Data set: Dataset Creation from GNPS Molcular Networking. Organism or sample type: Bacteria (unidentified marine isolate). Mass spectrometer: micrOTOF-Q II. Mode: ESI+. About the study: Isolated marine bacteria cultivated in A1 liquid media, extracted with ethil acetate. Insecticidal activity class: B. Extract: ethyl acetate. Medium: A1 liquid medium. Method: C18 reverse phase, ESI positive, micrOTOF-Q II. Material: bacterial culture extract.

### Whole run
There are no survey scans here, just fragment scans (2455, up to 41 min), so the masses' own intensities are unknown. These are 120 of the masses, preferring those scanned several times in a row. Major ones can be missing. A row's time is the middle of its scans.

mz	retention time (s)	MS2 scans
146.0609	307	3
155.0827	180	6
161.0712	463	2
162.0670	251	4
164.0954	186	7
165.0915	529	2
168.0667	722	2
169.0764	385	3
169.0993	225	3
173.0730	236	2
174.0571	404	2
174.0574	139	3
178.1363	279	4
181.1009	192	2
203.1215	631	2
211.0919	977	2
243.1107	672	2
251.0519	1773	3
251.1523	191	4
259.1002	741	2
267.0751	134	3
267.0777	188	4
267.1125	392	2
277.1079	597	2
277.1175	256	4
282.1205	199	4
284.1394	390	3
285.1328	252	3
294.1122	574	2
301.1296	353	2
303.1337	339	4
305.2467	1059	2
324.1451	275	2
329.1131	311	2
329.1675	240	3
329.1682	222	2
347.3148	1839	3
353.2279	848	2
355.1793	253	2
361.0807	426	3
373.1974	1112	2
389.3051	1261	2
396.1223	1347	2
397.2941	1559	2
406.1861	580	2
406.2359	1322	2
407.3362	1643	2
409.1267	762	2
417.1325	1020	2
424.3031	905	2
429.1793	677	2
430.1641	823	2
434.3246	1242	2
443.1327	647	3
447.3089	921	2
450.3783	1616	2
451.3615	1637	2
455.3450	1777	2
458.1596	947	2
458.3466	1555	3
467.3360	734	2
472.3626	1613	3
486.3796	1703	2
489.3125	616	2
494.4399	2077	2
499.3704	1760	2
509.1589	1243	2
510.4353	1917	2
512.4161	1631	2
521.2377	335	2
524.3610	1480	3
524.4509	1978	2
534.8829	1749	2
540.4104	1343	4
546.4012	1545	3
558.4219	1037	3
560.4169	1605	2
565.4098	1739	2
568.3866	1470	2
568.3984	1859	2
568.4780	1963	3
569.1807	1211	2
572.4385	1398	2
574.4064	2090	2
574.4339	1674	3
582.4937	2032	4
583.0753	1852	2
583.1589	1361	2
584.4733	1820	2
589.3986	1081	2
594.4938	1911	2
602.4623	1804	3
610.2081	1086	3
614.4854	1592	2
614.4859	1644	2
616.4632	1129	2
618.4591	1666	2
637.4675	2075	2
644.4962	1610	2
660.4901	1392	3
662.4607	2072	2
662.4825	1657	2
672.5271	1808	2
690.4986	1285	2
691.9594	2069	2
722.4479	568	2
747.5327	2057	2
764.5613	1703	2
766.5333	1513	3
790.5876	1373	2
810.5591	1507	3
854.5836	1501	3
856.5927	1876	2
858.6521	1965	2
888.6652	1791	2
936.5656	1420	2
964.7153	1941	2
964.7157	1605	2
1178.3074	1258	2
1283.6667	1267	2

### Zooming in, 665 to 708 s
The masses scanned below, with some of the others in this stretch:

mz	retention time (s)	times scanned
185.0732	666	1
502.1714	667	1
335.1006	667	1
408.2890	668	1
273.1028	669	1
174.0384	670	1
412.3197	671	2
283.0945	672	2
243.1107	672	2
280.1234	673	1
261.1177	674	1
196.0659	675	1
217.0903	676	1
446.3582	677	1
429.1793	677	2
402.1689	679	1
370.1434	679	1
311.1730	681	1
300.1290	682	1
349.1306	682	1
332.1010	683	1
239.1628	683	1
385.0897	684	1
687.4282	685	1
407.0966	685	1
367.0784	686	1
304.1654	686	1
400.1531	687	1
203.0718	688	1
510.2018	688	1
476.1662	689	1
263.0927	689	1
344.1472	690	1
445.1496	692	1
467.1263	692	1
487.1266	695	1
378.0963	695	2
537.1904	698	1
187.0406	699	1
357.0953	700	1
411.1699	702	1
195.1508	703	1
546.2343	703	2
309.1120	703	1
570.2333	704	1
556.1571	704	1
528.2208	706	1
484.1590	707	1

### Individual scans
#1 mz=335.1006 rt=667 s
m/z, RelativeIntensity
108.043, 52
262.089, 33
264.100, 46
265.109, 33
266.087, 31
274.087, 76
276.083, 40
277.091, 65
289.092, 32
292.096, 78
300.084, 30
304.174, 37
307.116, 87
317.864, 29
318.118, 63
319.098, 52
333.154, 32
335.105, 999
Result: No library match. No confident formula. Precursor loses CH2O2 to 289.092.

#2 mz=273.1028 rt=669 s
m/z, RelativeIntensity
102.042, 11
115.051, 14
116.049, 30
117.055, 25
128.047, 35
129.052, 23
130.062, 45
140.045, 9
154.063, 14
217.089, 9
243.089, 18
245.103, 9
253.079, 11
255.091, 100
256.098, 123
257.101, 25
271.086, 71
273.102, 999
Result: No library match. Candidate ion formulas, none certain: C10H17N4O3S+, score 0.10. Precursor loses H2O to 255.091. Low-mass fragments fit 116.049 C8H6N+.

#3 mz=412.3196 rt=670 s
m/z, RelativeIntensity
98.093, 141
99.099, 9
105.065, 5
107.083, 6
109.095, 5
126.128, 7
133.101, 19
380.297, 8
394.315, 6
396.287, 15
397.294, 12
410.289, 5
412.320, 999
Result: The ion is C27H42NO2+.

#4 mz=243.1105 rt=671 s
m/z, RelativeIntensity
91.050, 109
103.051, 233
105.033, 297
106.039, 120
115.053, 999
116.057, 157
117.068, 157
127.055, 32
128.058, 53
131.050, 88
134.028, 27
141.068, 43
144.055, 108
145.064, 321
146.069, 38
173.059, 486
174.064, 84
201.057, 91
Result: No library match. Candidate ion formulas, none certain: C14H15N2O2+, score 0.18.

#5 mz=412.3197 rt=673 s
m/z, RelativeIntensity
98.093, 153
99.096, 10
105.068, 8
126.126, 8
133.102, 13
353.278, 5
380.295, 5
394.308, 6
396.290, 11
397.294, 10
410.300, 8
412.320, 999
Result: The ion is C27H42NO2+.

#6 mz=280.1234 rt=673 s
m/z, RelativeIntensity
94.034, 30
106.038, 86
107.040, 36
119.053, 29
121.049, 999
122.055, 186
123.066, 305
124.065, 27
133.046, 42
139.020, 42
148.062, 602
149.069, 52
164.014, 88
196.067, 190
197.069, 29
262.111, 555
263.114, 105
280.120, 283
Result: C12H18N5OS+; most likely C12H17N5OS as [M+H]+. No structure assigned. Estimated probability 0.76.
Chance of each structure for C12H17N5OS [M+H]+:
CSc1nc(NCC=C(C)CO)c2c(ncn2C)n1: 0.13
not listed: 0.87
Annotated peaks:
106.038 C5H4N3+
121.049 C5H5N4+
123.066 C5H7N4+
139.020 C7H7OS+
148.062 C6H6N5+
262.111 C12H16N5S+ loss of H2O
280.120 precursor

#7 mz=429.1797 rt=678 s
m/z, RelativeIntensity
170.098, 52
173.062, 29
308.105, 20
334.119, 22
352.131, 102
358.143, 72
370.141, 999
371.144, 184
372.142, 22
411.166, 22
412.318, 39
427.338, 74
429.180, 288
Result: Ion C19H22FN8O3+; neutral C19H21FN8O3, RDBE 13; structure open.
Annotated peaks:
352.131 C17H15FN7O+ loss of C2H7NO2
370.141 C17H17FN7O2+ loss of C2H5NO
429.180 precursor

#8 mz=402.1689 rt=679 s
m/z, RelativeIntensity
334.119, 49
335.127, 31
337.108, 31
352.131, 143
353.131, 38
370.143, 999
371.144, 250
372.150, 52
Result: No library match. Candidate ion formulas, none certain: C17H28N3O6S+, score 0.22. Precursor loses CH4O to 370.143.

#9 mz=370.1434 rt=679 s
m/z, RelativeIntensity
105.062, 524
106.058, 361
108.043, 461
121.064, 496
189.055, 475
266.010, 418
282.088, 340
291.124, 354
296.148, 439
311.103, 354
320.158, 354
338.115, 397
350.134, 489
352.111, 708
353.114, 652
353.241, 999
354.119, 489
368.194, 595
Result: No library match. No confident formula. Precursor loses NH3 to 353.114, HF to 350.134, CH4O to 338.115.

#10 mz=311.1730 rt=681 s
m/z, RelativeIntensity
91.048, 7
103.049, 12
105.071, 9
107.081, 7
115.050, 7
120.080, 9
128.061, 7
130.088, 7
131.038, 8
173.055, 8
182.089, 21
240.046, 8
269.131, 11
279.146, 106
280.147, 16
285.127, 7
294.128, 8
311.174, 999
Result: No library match. Candidate ion formulas, none certain: C19H23N2O2+, score 0.11. Precursor loses CH4O to 279.146.

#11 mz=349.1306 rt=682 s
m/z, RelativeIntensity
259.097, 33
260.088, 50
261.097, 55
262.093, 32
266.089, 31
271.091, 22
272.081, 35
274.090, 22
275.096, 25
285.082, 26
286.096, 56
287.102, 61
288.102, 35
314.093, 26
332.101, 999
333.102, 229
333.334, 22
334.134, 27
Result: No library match. Candidate ion formulas, none certain: C16H21N4O3S+, score 0.25. Precursor loses NH3 to 332.101.

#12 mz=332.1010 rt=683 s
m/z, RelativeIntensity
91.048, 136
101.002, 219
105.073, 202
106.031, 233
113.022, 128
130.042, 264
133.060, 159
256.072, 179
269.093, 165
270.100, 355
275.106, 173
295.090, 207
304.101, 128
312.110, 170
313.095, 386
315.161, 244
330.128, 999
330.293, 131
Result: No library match. No confident formula.

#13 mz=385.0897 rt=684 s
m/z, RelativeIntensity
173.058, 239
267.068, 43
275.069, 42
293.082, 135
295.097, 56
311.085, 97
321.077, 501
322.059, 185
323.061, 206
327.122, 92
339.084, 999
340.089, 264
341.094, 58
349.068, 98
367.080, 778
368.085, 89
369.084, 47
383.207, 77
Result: Tentative composition C20H17O8+. Estimated probability 0.57.
Annotated peaks:
173.058 C11H9O2+
275.069 C18H11O3+
293.082 C18H13O4+ loss of C2H4O4
295.097 C18H15O4+ loss of C2H2O4
321.077 C19H13O5+ loss of CH2O2 + H2O
339.084 C19H15O6+ loss of CH2O2
349.068 C20H13O6+ loss of 2 H2O
367.080 C20H15O7+ loss of H2O

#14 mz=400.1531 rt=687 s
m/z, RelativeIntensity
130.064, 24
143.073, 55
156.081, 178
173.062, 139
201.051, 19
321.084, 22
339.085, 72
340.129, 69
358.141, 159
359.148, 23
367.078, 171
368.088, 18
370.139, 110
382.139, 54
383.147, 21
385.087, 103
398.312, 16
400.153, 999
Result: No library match. No confident formula. Precursor loses H2O to 382.139, CH2O to 370.139, C2H2O to 358.141, C2H4O2 to 340.129.

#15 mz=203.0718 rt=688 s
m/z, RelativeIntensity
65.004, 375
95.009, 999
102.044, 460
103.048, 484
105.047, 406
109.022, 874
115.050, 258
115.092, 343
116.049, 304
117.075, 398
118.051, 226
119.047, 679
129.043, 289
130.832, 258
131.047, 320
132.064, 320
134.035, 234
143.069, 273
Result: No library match. No confident formula. Low-mass fragments fit 103.048 C3H7N2O2+.

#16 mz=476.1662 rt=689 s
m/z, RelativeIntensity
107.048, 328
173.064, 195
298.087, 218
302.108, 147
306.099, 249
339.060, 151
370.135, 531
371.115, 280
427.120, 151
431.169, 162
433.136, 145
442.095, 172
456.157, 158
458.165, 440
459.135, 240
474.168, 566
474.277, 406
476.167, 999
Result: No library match. No confident formula. Precursor loses NH3 to 459.135, HF to 456.157.

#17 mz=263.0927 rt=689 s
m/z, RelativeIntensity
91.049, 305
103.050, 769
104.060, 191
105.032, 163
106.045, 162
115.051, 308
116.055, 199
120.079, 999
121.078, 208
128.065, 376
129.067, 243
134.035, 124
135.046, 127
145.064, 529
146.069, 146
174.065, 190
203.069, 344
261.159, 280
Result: Tentative composition C14H15O5+. Much of the strong signal is not assigned to this ion.

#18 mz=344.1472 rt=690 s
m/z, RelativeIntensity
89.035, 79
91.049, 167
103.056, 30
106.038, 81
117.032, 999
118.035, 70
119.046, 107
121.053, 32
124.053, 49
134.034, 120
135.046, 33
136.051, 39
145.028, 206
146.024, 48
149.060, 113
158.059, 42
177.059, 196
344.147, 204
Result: Tentative composition C19H22NO5+. Estimated probability 0.74.
Annotated peaks:
117.032 C8H5O+
145.028 C9H5O2+
149.060 C9H9O2+
158.059 C10H8NO+
344.147 precursor

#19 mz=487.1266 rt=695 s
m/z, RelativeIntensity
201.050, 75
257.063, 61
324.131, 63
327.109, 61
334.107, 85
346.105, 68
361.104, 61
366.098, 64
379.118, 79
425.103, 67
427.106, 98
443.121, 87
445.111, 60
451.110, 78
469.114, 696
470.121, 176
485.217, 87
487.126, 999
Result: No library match. No confident formula. Precursor loses H2O to 469.114, C2H4O2 to 427.106.

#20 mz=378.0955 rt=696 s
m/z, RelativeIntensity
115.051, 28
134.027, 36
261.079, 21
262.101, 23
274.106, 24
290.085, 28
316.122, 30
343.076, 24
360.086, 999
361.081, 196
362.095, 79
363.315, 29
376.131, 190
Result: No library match. Candidate ion formulas, none certain: C13H20N3O8S+, score 0.09.

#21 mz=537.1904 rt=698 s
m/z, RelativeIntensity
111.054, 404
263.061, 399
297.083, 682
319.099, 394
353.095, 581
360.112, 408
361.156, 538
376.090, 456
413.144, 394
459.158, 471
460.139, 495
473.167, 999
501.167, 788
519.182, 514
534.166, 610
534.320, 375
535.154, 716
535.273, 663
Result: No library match. No confident formula. Precursor loses 2 H2O to 501.167, C6H8O6 to 361.156.

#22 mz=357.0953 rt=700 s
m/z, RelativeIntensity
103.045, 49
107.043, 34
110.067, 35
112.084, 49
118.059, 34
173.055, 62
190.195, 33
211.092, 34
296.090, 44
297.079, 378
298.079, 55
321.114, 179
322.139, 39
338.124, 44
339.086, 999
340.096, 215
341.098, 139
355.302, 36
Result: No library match. No confident formula. Precursor loses H2O to 339.086, HCl to 321.114.

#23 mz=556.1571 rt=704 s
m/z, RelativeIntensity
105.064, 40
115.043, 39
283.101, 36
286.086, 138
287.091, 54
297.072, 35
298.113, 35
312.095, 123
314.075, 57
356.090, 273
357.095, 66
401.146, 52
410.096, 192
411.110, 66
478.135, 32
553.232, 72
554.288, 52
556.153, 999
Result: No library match. No confident formula. Precursor loses C6H10O4 to 410.096. Low-mass fragments fit 105.064 C3H9N2O2+.

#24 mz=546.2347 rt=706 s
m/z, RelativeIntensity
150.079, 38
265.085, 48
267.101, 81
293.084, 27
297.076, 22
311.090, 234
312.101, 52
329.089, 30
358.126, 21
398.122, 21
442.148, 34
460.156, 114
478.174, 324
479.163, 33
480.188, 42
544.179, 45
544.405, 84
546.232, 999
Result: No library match. Candidate ion formulas, none certain: C28H36NO10+, score 0.19. Precursor loses C5H8 to 478.174.

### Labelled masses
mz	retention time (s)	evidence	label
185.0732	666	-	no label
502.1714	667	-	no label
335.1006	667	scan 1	no label
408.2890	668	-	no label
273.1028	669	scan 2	no label
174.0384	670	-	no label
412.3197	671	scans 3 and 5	probably C27H42NO2+
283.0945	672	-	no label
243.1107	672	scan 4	no label
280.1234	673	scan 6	probably C12H17N5OS [M+H]+
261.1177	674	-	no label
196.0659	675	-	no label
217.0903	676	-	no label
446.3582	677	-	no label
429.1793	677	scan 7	C19H22FN8O3+
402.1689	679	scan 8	no label
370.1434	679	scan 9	no label
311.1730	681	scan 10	no label
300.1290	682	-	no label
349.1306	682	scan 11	no label
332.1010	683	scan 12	no label
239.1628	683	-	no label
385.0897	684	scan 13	tentatively C20H17O8+
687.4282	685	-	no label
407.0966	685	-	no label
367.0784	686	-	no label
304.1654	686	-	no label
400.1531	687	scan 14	no label
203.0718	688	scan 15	no label
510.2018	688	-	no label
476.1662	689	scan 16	no label
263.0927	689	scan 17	tentatively C14H15O5+ (the spectrum may be mixed)
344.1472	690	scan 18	tentatively C19H22NO5+
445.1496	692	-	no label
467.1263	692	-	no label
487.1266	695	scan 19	no label
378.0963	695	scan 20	no label
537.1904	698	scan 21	no label
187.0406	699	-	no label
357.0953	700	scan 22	no label
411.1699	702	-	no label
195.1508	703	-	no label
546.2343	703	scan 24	no label
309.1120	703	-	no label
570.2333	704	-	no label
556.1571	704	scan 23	no label
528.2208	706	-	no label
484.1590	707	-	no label